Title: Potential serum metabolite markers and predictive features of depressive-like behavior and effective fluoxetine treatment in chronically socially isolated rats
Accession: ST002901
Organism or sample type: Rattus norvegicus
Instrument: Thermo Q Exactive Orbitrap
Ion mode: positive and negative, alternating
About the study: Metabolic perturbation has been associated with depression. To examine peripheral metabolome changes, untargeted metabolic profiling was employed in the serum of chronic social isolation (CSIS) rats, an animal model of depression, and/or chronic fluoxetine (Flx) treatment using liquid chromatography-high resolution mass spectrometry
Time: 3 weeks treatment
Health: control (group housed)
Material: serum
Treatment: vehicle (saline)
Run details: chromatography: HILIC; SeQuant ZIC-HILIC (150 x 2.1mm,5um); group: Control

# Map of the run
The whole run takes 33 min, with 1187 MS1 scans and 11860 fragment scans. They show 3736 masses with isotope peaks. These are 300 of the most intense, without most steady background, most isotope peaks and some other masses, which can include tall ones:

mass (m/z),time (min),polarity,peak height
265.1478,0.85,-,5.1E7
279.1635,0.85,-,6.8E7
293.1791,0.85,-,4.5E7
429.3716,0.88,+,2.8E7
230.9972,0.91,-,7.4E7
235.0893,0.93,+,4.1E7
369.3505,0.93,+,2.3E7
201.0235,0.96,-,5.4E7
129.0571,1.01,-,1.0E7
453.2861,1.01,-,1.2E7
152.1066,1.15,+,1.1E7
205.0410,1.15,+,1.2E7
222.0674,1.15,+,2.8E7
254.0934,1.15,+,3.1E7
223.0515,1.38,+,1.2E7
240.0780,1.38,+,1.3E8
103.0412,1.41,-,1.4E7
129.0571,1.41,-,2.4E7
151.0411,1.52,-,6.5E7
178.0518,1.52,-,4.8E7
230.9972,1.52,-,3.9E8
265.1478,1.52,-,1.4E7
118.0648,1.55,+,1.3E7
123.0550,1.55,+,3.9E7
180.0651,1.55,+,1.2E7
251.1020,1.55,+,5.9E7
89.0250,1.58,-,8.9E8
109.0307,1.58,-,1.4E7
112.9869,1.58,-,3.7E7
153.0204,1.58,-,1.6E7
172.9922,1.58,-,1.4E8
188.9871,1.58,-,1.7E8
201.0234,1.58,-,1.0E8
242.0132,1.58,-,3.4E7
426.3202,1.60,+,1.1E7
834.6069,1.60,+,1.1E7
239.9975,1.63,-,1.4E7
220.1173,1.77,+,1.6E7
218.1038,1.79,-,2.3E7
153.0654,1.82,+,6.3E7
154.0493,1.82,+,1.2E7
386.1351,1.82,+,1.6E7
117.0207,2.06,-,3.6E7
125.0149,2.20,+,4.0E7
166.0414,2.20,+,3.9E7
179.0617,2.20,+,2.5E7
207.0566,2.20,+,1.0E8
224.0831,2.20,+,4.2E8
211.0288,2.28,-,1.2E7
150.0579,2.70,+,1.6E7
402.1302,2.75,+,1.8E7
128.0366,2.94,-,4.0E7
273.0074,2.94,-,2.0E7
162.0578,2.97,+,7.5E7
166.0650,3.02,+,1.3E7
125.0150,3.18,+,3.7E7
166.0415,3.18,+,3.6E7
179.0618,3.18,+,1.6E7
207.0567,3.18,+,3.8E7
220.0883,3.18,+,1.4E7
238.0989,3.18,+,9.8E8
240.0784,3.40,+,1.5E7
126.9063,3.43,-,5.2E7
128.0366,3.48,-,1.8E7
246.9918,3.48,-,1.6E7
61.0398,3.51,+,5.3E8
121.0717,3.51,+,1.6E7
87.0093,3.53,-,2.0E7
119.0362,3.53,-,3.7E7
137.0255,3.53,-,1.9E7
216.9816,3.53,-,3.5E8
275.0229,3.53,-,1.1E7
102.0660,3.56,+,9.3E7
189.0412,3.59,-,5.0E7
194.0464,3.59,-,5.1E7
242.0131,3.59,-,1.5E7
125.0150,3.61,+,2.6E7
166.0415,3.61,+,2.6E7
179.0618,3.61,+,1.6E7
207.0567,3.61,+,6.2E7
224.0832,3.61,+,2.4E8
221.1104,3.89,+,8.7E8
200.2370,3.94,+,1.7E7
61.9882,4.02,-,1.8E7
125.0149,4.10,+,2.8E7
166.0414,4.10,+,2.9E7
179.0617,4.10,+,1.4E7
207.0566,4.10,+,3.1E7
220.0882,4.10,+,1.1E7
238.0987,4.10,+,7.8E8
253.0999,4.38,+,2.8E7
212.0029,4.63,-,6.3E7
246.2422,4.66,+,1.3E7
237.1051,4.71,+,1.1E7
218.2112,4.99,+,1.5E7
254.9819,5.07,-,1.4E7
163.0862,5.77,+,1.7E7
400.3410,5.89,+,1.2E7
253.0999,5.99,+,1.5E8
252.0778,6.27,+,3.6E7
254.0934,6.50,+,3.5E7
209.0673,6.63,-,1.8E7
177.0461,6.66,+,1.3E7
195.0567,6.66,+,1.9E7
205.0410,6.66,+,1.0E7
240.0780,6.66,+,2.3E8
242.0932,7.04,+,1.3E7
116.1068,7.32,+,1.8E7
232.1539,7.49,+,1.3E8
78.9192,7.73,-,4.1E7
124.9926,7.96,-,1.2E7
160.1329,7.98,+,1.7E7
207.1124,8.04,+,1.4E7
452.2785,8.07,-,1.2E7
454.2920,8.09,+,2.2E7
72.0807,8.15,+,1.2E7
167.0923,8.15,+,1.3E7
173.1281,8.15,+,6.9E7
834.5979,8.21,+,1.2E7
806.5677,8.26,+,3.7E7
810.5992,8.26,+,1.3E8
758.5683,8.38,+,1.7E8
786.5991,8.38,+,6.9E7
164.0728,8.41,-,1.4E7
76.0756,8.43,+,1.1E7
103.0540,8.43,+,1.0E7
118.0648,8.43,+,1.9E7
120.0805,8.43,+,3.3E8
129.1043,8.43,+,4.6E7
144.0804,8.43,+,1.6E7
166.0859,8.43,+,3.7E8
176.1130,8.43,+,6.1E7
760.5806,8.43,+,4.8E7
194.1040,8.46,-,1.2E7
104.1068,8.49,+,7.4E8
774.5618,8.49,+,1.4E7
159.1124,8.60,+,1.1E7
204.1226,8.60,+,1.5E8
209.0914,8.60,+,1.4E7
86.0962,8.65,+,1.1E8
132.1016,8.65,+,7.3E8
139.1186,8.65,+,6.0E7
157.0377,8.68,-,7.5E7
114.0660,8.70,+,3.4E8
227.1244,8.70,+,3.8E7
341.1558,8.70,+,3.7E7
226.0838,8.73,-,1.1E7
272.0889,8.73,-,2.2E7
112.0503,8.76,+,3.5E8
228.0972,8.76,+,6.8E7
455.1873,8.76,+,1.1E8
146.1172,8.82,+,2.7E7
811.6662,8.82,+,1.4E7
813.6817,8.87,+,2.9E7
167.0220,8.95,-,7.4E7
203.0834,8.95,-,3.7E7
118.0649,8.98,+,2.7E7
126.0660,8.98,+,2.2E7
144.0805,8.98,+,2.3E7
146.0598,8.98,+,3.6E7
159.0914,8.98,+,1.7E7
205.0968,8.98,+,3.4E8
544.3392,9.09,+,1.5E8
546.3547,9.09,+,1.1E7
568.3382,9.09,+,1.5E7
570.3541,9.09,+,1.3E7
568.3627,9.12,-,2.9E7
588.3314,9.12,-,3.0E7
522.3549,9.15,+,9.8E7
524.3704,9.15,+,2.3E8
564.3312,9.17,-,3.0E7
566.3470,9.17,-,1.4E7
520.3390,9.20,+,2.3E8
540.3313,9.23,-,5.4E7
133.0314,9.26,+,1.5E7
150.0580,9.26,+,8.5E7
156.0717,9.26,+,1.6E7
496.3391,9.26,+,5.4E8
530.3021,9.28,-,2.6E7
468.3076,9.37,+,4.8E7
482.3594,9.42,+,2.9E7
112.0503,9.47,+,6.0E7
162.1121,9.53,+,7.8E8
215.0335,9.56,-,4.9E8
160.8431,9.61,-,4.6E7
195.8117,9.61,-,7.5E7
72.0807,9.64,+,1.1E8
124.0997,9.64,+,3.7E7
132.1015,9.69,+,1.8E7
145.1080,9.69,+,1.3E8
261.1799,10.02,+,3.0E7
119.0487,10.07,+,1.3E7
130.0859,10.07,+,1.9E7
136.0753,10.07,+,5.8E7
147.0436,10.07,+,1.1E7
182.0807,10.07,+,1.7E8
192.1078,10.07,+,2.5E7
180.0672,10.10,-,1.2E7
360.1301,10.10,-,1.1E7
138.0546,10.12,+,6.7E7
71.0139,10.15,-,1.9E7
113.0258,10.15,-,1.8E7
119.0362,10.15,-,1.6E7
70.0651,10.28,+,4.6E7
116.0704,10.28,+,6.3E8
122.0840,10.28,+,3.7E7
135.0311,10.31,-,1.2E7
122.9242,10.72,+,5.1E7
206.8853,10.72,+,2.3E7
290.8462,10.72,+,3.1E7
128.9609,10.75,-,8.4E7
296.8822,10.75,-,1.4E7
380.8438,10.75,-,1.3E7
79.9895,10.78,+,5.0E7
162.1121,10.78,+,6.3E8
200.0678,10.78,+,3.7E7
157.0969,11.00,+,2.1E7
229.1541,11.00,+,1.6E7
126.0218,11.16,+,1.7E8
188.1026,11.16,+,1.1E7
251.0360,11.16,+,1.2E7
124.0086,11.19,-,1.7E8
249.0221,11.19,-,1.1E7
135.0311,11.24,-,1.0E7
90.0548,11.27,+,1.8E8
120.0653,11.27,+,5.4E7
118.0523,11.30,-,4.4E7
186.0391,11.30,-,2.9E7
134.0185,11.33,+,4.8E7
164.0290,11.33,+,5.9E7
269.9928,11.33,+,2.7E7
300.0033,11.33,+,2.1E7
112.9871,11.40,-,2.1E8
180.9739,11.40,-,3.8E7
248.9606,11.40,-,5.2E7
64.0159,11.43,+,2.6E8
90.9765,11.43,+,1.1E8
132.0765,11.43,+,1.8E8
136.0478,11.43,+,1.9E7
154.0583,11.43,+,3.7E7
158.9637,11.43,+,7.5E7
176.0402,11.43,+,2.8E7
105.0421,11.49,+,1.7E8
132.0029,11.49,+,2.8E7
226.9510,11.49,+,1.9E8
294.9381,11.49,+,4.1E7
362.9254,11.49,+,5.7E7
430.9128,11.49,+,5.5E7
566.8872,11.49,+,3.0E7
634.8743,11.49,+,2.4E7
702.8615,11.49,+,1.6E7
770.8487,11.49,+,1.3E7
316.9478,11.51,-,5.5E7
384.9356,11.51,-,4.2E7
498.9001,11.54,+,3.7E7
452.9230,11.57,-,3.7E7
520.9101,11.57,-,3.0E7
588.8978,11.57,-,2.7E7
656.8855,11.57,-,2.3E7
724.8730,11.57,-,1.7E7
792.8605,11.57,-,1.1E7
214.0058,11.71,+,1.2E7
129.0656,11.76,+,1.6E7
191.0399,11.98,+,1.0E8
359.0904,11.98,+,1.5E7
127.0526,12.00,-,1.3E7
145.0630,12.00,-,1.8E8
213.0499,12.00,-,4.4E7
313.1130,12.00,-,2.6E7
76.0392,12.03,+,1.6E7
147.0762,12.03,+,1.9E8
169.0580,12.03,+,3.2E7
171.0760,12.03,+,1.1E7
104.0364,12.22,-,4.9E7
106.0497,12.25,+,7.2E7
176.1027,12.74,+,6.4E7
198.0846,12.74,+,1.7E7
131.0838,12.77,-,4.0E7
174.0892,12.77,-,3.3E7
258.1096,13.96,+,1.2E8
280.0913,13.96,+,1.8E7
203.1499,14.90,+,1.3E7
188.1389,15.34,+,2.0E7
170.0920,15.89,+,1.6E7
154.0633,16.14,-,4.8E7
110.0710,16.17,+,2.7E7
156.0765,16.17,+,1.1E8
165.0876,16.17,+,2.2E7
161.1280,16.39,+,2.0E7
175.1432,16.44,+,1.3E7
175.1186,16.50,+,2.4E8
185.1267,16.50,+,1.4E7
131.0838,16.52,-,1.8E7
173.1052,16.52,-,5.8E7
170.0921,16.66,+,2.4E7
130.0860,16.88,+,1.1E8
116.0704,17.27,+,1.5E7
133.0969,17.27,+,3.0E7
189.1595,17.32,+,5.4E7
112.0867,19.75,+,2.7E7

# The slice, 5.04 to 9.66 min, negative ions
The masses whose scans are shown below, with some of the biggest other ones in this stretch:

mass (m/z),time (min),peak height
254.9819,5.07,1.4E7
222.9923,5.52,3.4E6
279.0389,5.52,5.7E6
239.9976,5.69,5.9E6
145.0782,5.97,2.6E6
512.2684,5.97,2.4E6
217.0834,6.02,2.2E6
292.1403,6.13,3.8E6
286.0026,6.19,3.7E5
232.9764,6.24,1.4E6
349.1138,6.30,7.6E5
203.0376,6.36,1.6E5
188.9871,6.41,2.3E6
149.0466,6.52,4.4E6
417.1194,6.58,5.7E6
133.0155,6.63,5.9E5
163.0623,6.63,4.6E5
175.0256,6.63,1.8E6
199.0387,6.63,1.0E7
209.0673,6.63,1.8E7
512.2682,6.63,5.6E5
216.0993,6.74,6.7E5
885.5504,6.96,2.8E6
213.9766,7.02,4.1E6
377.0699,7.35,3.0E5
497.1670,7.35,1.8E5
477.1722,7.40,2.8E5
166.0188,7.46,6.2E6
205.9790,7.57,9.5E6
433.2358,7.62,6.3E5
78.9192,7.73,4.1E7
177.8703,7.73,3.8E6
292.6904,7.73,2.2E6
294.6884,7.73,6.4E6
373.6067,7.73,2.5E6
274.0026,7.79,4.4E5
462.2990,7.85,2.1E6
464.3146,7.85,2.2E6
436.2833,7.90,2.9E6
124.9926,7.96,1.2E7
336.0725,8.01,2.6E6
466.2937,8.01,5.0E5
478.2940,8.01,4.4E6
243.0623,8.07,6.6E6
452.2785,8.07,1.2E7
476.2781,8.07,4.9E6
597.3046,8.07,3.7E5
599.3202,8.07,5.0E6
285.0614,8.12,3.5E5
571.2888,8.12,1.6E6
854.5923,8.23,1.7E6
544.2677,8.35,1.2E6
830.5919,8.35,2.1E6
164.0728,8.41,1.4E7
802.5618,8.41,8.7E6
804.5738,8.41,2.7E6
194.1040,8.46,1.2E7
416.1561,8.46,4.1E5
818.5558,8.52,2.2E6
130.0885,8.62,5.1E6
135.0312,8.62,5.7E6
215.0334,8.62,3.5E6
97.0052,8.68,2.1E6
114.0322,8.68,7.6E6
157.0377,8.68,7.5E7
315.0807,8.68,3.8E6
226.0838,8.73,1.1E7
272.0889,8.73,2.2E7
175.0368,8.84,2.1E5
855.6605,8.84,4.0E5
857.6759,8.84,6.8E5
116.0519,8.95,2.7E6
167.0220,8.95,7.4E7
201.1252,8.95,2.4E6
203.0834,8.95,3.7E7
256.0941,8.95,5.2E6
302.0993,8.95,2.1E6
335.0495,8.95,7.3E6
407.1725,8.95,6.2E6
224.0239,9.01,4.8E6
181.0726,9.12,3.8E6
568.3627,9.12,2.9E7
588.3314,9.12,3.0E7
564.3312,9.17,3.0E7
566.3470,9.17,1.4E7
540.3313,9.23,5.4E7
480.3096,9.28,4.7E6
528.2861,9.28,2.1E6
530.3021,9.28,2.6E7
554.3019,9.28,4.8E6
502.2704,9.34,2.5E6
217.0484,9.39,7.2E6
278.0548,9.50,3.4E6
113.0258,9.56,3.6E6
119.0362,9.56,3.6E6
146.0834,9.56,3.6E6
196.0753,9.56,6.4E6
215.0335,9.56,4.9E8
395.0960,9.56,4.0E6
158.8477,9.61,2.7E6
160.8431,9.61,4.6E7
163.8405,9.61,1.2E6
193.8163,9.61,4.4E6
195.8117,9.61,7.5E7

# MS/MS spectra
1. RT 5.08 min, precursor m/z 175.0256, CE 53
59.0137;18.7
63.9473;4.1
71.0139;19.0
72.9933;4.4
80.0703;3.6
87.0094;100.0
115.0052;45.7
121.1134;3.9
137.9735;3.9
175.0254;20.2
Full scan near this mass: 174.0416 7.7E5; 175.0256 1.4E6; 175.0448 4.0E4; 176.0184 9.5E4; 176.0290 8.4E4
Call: Ion formula C6H7O6-; adduct and structure open. (p = 0.90).
Fragment ions:
- 175.0254 = C6H7O6- precursor
- 87.0094 = C3H3O3- (C3H4O3 lost)
- 72.9933 = C2HO3-
- 71.0139 = C3H3O2-
- 59.0137 = C2H3O2-

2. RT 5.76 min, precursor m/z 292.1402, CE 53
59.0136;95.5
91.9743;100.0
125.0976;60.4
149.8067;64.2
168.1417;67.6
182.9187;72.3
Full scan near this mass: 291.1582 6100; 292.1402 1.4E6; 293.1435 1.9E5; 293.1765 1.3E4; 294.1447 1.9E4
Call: Tentative composition C12H22NO7-. This scan alone may not settle the call.

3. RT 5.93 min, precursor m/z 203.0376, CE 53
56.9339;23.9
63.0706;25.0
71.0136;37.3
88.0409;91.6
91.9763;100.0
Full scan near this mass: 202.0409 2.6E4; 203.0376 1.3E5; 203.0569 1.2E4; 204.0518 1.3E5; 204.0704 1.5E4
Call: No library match. No formula scored well.

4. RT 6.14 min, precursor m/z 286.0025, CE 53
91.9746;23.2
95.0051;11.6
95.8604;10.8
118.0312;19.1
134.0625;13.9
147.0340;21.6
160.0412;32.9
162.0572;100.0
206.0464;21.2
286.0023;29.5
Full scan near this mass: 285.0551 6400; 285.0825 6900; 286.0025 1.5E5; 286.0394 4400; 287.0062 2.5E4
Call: Ion formula C10H8NO7S-; adduct and structure open. (p = 0.92).
Fragment ions:
- 286.0023 = C10H8NO7S- precursor
- 206.0464 = C10H8NO4- (SO3 lost)
- 162.0572 = C9H8NO2-
- 160.0412 = C9H6NO2-
- 134.0625 = C8H8NO-

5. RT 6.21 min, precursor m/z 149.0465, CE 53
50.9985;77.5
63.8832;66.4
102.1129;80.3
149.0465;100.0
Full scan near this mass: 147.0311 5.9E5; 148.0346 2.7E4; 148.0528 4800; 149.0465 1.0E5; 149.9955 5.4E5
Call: Tentative composition C6H5N4O-. Some main peaks are unassigned, so the spectrum may be mixed.

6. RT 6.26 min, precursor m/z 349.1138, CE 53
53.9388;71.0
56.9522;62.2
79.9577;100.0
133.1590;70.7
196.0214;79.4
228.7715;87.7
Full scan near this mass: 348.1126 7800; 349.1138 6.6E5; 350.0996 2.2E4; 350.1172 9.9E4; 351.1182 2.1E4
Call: Tentative composition C14H21O10-. This scan alone may not settle the call. Some main peaks are unassigned, so the spectrum may be mixed.

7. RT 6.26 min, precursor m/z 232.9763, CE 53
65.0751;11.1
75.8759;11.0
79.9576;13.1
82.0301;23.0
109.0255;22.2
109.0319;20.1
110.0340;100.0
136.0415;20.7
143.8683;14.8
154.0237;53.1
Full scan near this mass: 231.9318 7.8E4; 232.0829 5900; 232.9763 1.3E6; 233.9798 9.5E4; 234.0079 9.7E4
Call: Ion formula C7H5O7S-; adduct and structure open. This scan alone may not settle the call. Some main peaks are unassigned, so the spectrum may be mixed.

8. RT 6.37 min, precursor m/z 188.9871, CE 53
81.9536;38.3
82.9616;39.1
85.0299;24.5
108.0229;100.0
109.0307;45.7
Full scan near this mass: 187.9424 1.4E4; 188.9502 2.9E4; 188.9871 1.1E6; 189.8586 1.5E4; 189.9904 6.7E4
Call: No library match. No formula scored well. Precursor loses SO3 to 109.0307.

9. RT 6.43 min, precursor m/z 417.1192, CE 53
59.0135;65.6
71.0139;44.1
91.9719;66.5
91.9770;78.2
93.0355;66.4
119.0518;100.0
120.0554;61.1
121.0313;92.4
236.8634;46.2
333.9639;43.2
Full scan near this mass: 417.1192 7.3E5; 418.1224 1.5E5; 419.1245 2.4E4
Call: Ion formula C21H21O9-; adduct and structure open. This scan alone may not settle the call. Some main peaks are unassigned, so the spectrum may be mixed.

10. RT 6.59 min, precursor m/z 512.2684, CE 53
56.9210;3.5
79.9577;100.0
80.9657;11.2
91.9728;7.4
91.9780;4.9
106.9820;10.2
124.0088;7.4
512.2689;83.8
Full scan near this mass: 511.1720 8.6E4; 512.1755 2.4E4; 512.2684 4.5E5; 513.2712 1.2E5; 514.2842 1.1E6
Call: C26H42NO7S-; most likely C26H43NO7S as [M-H]-. No structure assigned. (p = 0.99). Likely class: Steroids and steroid derivatives.
Fragment ions:
- 512.2689 = C26H42NO7S- precursor
- 106.9820 = C2H3O3S-
- 80.9657 = HO3S-
Candidates for C26H43NO7S [M-H]-, with the chance of each:
- 9% CC(C=CC(=O)NCCS(=O)(=O)O)C1CCC2C3C(O)C(O)C4CC(O)CCC4(C)C3CCC12C
- 4% CC(CCC(=O)NCCS(=O)(=O)O)C1CCC2C3C(O)C=C4CC(O)CCC4(C)C3CC(O)C12C (in silico)
- 87% none of these

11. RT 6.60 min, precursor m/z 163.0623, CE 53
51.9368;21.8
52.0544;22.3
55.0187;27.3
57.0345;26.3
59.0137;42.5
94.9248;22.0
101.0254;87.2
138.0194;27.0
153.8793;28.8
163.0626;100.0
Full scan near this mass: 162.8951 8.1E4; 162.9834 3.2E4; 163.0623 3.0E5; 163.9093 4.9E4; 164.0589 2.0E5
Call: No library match. No formula scored well.

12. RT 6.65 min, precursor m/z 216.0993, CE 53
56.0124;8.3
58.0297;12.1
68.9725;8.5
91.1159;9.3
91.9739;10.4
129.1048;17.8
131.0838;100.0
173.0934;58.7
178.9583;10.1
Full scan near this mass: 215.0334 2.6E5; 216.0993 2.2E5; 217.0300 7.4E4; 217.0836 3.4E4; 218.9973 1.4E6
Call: Best structure, with high confidence: Acetylcitrulline, CC(=O)NC(CCCNC(N)=O)C(=O)O (C8H15N3O4, [M-H]-). (p = 0.94). Likely class: Carboxylic acids and derivatives.
Fragment ions:
- 173.0934 = C7H13N2O3- (HNCO lost)
- 131.0838 = C5H11N2O2- (C3H3NO2 lost)
- 58.0297 = C2H4NO-
Candidates for C8H15N3O4 [M-H]-, with the chance of each:
- 94% Acetylcitrulline, CC(=O)NC(CCCNC(N)=O)C(=O)O
- 6% none of these

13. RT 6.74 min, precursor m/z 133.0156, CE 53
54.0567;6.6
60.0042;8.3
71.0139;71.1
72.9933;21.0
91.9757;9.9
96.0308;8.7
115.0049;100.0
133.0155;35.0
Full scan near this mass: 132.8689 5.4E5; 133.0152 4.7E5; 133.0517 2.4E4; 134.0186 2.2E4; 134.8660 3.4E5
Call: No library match. No formula scored well. Precursor loses H2O to 115.0049. The spectrum may be mixed.

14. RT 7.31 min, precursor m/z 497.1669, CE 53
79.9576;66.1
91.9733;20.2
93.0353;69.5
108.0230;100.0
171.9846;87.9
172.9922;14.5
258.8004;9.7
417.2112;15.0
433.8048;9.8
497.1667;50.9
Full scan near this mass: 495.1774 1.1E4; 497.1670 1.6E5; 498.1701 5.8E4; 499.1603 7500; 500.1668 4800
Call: C24H33O7S2-; most likely C24H34O7S2 as [M-H]-. No structure assigned. (p = 0.97). Likely class: Benzene and substituted derivatives.
Fragment ions:
- 497.1667 = C24H33O7S2- precursor
- 417.2112 = C24H33O4S- (SO3 lost)
- 172.9922 = C6H5O4S-
- 171.9846 = C6H4O4S-•
- 108.0230 = C6H4O2-•
- 93.0353 = C6H5O-
Candidates for C24H34O7S2 [M-H]-, with the chance of each:
- 22% 4-dodecyl-2-(4-sulfophenoxy)benzenesulfonic acid, CCCCCCCCCCCCc1ccc(S(=O)(=O)O)c(Oc2ccc(S(=O)(=O)O)cc2)c1
- 7% 2-dodecyl-4-(4-sulfophenoxy)benzenesulfonic acid, CCCCCCCCCCCCc1cc(Oc2ccc(S(=O)(=O)O)cc2)ccc1S(=O)(=O)O
- 7% 2-dodecyl-6-(4-sulfophenoxy)benzenesulfonic acid, CCCCCCCCCCCCc1cccc(Oc2ccc(S(=O)(=O)O)cc2)c1S(=O)(=O)O
- 5% 2-dodecyl-3-(2-sulfophenoxy)benzenesulfonic acid, CCCCCCCCCCCCc1c(Oc2ccccc2S(=O)(=O)O)cccc1S(=O)(=O)O
- 4% 5-dodecyl-2-(4-sulfophenoxy)benzenesulfonic acid, CCCCCCCCCCCCc1ccc(Oc2ccc(S(=O)(=O)O)cc2)c(S(=O)(=O)O)c1
- 55% none of these

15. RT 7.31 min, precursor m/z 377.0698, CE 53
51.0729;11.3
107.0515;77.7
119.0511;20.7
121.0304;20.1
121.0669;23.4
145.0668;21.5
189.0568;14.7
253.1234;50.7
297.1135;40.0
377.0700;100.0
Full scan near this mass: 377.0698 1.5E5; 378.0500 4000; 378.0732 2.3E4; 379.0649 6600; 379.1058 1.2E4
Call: C18H17O7S-; most likely C18H18O7S as [M-H]-. No structure assigned. (p = 0.94). Likely class: Furanoid lignans.
Fragment ions:
- 377.0700 = C18H17O7S- precursor
- 297.1135 = C18H17O4- (SO3 lost)
- 253.1234 = C17H17O2-
- 189.0568 = C11H9O3-
- 145.0668 = C10H9O-
- 121.0669 = C8H9O-
- 121.0304 = C7H5O2-
- 119.0511 = C8H7O-
- 107.0515 = C7H7O-

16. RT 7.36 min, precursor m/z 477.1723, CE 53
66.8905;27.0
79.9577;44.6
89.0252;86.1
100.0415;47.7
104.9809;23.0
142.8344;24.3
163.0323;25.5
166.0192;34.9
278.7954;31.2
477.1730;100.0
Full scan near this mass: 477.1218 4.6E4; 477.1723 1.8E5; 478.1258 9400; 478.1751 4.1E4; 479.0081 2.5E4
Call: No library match. No formula scored well.

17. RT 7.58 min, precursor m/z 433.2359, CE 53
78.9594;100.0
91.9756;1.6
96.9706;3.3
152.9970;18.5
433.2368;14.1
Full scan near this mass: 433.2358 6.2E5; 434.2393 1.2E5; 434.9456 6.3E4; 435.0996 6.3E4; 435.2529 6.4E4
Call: C21H38O7P-; most likely C21H39O7P as [M-H]-. No structure assigned. (p = 0.96). Likely class: Glycerophospholipids.
Fragment ions:
- 433.2368 = C21H38O7P- precursor
- 152.9970 = C3H6O5P-
- 78.9594 = O3P-

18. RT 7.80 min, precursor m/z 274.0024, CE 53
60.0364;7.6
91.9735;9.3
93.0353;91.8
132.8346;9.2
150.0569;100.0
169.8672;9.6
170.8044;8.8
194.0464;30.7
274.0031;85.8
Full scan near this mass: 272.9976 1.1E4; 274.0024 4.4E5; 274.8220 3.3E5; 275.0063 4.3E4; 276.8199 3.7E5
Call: C9H8NO7S-; most likely C9H9NO7S as [M-H]-. No structure assigned. (p = 0.98). Likely class: Carboxylic acids and derivatives.
Fragment ions:
- 274.0031 = C9H8NO7S- precursor
- 194.0464 = C9H8NO4- (SO3 lost)
- 150.0569 = C8H8NO2-
- 93.0353 = C6H5O-
Candidates for C9H9NO7S [M-H]-, with the chance of each:
- 26% 4-Hydroxyhippuric acid sulfate, O=C(O)CNC(=O)c1cccc(OS(=O)(=O)O)c1
- 74% none of these

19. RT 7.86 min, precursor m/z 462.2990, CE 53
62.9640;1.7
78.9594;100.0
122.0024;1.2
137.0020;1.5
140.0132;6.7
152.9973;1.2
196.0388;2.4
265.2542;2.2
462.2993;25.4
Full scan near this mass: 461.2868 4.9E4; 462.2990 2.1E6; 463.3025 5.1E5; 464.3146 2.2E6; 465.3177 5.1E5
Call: C23H45NO6P-; most likely C23H46NO6P as [M-H]-. No structure assigned. (p = 0.97). Likely class: Glycerophospholipids.
Fragment ions:
- 462.2993 = C23H45NO6P- precursor
- 140.0132 = C2H7NO4P-
- 78.9594 = O3P-

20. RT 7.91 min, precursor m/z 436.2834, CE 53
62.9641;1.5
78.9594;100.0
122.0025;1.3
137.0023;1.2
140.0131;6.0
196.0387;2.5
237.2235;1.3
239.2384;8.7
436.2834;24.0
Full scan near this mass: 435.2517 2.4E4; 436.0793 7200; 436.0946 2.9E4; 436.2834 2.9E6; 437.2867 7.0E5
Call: C21H43NO6P-; most likely C21H44NO6P as [M-H]-. No structure assigned. (p = 1.00).
Fragment ions:
- 436.2834 = C21H43NO6P- precursor
- 239.2384 = C16H31O-
- 140.0131 = C2H7NO4P-
- 78.9594 = O3P-

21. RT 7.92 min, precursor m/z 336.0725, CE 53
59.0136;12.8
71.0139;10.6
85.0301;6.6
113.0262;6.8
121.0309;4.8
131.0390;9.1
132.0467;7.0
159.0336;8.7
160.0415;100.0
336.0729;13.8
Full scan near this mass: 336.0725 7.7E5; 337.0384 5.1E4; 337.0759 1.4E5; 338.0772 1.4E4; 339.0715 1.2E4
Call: C15H14NO8-; most likely C15H15NO8 as [M-H]-. No structure assigned. (p = 0.94). Likely class: Organooxygen compounds.
Fragment ions:
- 336.0729 = C15H14NO8- precursor
- 160.0415 = C9H6NO2-
- 132.0467 = C8H6NO-
- 85.0301 = C4H5O2-
- 71.0139 = C3H3O2-
- 59.0136 = C2H3O2-

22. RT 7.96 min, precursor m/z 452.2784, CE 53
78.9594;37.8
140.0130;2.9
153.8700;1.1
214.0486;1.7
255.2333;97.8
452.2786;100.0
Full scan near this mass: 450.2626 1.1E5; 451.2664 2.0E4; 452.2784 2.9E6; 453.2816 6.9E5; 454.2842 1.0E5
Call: [M-H]- of LPE 16:0, C21H44NO7P (rule-based lipid annotation).
Fragment ions:
- 452.2786 = C21H43NO7P- precursor
- 255.2333 = C16H31O2-
- 78.9594 = O3P-

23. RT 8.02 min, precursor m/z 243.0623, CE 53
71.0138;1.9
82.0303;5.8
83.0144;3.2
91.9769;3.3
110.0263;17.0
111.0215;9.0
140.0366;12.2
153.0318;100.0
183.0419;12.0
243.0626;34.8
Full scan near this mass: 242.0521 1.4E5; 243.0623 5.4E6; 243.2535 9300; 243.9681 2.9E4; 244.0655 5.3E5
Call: Ion formula C9H11N2O6-; adduct and structure open. (p = 1.00). Likely class: Nucleoside and nucleotide analogues.
Fragment ions:
- 243.0626 = C9H11N2O6- precursor
- 183.0419 = C7H7N2O4- (C2H4O2 lost)
- 153.0318 = C6H5N2O3- (C3H6O3 lost)
- 140.0366 = C6H6NO3-
- 82.0303 = C4H4NO-

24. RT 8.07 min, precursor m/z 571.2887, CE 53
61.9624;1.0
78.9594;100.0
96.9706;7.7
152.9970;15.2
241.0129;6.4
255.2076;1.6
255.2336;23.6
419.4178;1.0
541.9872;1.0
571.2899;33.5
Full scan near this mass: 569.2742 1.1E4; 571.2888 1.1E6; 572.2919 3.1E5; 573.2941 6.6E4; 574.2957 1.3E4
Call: LPI 16:0, C25H49O12P, [M-H]-; lysophosphatidylinositol by its class-specific fragments. The spectrum gives chain length, not branching or attachment site.
Fragment ions:
- 571.2899 = C25H48O12P- precursor
- 255.2336 = C16H31O2-
- 241.0129 = C6H10O8P-
- 152.9970 = C3H6O5P-
- 96.9706 = H2O4P-
- 78.9594 = O3P-

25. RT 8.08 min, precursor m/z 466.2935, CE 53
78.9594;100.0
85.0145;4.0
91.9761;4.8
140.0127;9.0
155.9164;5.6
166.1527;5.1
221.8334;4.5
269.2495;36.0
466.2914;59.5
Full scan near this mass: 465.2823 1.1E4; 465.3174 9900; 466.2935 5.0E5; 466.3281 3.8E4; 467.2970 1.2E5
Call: LPE 17:0, C22H46NO7P, [M-H]-; lysophosphatidylethanolamine by its class-specific fragments.
Fragment ions:
- 466.2914 = C22H45NO7P- precursor
- 269.2495 = C17H33O2-
- 140.0127 = C2H7NO4P-
- 78.9594 = O3P-

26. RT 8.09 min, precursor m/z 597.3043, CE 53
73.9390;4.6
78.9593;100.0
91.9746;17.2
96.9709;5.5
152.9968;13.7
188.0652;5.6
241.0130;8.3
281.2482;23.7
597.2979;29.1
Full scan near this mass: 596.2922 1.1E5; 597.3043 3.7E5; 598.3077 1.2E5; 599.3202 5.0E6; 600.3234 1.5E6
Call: Fragments are those of a lysophosphatidylinositol. Mass fits LPI 18:1, C27H51O12P, as [M-H]-.
Fragment ions:
- 241.0130 = C6H10O8P-
- 152.9968 = C3H6O5P-
- 96.9709 = H2O4P-
- 78.9593 = O3P-

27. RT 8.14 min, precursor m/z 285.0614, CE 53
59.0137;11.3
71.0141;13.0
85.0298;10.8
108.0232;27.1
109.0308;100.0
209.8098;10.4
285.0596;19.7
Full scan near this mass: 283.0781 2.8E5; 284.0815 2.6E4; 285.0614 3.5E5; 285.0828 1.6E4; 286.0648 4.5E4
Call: Formula C10H14ClF3N2O2 ([M-H]-), rings plus double bonds: 3. No structure assigned.
Fragment ions:
- 109.0308 = C6H5O2-
- 108.0232 = C3H7ClNO-
- 85.0298 = C4H5O2-
- 71.0141 = C3H3O2-
- 59.0137 = C2H3O2-

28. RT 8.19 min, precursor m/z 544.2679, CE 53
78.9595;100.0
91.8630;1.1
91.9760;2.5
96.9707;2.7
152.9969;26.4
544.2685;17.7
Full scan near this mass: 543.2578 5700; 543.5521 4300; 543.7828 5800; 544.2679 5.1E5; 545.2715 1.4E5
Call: C26H43NO9P-; most likely C26H44NO9P as [M-H]-. No structure assigned. (p = 0.96).
Fragment ions:
- 544.2685 = C26H43NO9P- precursor
- 152.9969 = C3H6O5P-
- 78.9595 = O3P-

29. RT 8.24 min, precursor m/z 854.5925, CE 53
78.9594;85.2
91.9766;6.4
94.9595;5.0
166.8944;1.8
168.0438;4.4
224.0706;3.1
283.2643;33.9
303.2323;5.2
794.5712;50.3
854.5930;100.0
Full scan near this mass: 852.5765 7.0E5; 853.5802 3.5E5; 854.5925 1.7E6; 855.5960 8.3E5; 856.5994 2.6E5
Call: PC 18:0_20:4, C46H84NO8P, [M+HCOO]-; phosphatidylcholine by its class-specific fragments.
Fragment ions:
- 854.5930 = C47H85NO10P- precursor
- 794.5712 = C45H81NO8P- (C2H4O2 lost)
- 283.2643 = C18H35O2-
- 168.0438 = C4H11NO4P-
- 78.9594 = O3P-

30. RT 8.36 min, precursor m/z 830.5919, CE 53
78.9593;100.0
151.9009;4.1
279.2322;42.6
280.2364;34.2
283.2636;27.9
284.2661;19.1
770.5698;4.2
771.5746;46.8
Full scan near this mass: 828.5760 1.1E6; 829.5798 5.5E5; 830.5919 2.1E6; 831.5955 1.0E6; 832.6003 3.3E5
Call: The fragments point to phosphatidylcholine: PC 18:0_18:2, C44H84NO8P, [M+HCOO]-. Double-bond positions are not determined.
Fragment ions:
- 78.9593 = O3P-

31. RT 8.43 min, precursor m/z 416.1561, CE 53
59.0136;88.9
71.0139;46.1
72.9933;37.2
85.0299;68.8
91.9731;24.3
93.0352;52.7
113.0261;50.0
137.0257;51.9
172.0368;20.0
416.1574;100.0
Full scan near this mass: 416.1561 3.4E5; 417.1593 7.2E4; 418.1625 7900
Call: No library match. No formula scored well.

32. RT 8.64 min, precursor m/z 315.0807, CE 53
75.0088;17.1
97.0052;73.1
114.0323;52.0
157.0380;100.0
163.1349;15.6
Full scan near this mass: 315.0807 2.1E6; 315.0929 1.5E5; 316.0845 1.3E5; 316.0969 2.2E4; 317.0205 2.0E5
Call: Ion formula C8H11N8O6-; adduct and structure open. (p = 0.92).
Fragment ions:
- 157.0380 = C4H5N4O3-
- 97.0052 = C3HN2O2-
- 75.0088 = C2H3O3-

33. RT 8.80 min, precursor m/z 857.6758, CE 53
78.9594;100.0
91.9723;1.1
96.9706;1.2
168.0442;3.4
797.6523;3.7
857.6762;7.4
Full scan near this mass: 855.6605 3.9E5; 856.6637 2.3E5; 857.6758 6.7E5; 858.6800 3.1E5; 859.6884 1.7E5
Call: Tentatively the lipid SM 42:2;O2 (C47H93N2O6P, [M+HCOO]-). (p = 0.56).
Fragment ions:
- 857.6762 = C48H94N2O8P- precursor
- 78.9594 = O3P-

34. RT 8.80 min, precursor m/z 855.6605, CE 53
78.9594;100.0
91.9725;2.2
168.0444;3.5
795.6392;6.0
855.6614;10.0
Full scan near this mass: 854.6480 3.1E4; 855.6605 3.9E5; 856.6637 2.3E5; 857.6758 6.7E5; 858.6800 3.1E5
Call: [M+HCOO]- of SM 42:3;O2, C47H91N2O6P. (p = 0.94).
Fragment ions:
- 855.6614 = C48H92N2O8P- precursor
- 795.6392 = C46H88N2O6P- (C2H4O2 lost)
- 78.9594 = O3P-

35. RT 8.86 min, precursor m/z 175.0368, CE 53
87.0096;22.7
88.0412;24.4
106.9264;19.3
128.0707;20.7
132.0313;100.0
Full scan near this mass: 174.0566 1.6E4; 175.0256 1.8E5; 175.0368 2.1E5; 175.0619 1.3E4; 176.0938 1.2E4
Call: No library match. No formula scored well. Precursor loses HNCO to 132.0313.

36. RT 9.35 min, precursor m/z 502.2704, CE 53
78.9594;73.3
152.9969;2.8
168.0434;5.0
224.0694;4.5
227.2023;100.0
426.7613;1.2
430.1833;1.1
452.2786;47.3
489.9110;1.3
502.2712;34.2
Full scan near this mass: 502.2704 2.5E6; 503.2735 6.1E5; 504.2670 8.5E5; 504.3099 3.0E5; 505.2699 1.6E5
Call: [M+Cl]- of LPC 14:0, C22H46NO7P. (p = 0.93).
Fragment ions:
- 502.2712 = C22H46ClNO7P- precursor
- 227.2023 = C14H27O2-

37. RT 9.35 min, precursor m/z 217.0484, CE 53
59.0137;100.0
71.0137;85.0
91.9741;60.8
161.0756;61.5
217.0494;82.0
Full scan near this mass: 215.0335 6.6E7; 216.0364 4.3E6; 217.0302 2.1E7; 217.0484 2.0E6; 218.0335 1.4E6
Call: [M+Cl]- of C6H14O6: Mannitol, OCC(O)C(O)C(O)C(O)CO, or an isomer much like it. (p = 0.94).
Fragment ions:
- 217.0494 = C6H14ClO6- precursor
- 71.0137 = C3H3O2-
- 59.0137 = C2H3O2-

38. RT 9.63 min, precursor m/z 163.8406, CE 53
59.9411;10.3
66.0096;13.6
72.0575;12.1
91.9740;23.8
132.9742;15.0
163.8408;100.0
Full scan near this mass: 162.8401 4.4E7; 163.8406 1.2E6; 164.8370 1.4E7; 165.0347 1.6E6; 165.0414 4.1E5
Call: Likely inorganic or metal-containing ion. (p = 0.65)

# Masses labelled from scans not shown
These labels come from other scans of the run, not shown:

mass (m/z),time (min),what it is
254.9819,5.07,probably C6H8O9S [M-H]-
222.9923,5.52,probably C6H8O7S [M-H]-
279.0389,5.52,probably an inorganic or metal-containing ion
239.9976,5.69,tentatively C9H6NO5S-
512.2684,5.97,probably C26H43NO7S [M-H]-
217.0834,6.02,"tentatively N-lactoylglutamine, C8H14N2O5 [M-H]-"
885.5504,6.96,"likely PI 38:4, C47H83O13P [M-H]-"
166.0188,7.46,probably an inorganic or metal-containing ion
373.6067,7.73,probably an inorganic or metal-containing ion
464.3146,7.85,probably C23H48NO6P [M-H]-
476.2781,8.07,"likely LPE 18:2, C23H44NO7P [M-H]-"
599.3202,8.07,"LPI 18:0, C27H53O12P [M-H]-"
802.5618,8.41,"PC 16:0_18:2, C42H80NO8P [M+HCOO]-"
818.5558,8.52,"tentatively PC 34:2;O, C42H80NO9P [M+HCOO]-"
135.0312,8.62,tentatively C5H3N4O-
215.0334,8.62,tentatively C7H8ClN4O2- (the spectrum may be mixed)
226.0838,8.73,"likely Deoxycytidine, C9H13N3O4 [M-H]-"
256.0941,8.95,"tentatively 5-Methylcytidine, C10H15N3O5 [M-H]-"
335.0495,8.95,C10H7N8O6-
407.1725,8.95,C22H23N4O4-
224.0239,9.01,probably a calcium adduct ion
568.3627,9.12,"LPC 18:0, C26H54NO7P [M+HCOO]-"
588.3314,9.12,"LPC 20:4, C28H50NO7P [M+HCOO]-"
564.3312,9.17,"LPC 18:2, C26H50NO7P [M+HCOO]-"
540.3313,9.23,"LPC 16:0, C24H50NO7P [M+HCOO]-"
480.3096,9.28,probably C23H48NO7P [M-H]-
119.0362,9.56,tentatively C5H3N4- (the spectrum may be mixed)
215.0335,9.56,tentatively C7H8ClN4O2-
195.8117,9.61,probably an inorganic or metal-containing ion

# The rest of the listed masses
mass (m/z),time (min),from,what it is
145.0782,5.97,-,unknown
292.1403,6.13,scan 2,tentatively C12H22NO7-
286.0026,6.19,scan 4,C10H8NO7S-
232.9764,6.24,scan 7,probably C7H5O7S- (the spectrum may be mixed)
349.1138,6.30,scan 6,tentatively C14H21O10- (the spectrum may be mixed)
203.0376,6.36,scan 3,unknown
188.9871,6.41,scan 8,unknown
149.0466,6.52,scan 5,tentatively C6H5N4O- (the spectrum may be mixed)
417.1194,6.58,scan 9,probably C21H21O9- (the spectrum may be mixed)
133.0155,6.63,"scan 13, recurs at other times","unknown (perhaps background, or a peak's tail)"
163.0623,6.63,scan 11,unknown
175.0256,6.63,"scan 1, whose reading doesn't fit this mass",unknown
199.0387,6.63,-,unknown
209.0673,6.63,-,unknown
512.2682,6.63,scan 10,probably C26H43NO7S [M-H]-
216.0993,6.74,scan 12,"Acetylcitrulline, C8H15N3O4 [M-H]-"
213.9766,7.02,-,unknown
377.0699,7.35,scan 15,probably C18H18O7S [M-H]-
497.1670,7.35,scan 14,probably C24H34O7S2 [M-H]-
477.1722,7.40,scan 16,unknown
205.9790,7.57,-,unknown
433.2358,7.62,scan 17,probably C21H39O7P [M-H]-
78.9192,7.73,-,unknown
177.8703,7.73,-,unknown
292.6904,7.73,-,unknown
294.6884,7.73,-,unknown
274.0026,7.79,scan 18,probably C9H9NO7S [M-H]-
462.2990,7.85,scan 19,probably C23H46NO6P [M-H]-
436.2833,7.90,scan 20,probably C21H44NO6P [M-H]-
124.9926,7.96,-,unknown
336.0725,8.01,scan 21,probably C15H15NO8 [M-H]-
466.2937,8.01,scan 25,"LPE 17:0, C22H46NO7P [M-H]-"
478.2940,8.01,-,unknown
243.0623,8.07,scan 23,C9H11N2O6-
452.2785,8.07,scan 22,"LPE 16:0, C21H44NO7P [M-H]-"
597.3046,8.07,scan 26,"LPI 18:1, C27H51O12P [M-H]-"
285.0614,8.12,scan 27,probably C10H14ClF3N2O2 [M-H]-
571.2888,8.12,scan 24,"LPI 16:0, C25H49O12P [M-H]-"
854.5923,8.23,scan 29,"PC 18:0_20:4, C46H84NO8P [M+HCOO]-"
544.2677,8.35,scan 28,probably C26H44NO9P [M-H]-
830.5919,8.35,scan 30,"PC 18:0_18:2, C44H84NO8P [M+HCOO]-"
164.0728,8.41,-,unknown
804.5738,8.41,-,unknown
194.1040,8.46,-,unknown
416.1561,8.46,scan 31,unknown
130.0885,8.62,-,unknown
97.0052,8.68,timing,probably an in-source fragment of the molecule that gives 315.0807 (C8H11N8O6-)
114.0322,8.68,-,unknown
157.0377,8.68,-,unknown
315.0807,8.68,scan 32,C8H11N8O6-
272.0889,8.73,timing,probably [M+HCOO]- of the molecule that gives 226.0838 (likely Deoxycytidine)
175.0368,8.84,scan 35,unknown
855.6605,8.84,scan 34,"SM 42:3;O2, C47H91N2O6P [M+HCOO]-"
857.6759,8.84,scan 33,"tentatively SM 42:2;O2, C47H93N2O6P [M+HCOO]-"
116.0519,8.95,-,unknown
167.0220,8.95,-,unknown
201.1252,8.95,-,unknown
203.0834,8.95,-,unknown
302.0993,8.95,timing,probably [M+HCOO]- of the molecule that gives 256.0941 (tentatively 5-Methylcytidine)
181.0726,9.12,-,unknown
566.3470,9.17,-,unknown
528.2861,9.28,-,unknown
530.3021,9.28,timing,probably [M+Cl]- of the molecule that gives 540.3313 (LPC 16:0)
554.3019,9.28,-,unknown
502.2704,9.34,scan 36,"LPC 14:0, C22H46NO7P [M+Cl]-"
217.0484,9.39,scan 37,"Mannitol or an isomer, C6H14O6 [M+Cl]-"
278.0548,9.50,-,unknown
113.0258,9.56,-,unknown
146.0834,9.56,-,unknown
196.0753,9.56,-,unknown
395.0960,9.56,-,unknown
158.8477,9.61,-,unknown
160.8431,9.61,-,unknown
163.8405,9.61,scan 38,probably an inorganic or metal-containing ion
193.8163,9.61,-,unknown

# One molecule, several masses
- At 8.73 min, 2 masses probably come from one molecule, likely Deoxycytidine (C9H13N3O4): 226.0838 [M-H]- and 272.0889 [M+HCOO]-.
- At 8.95 min, 2 masses probably come from one molecule, tentatively 5-Methylcytidine (C10H15N3O5): 256.0941 [M-H]- and 302.0993 [M+HCOO]-.
- At 9.23 min, 2 masses probably come from one molecule, LPC 16:0 (C24H50NO7P): 540.3313 [M+HCOO]- and 530.3021 [M+Cl]-.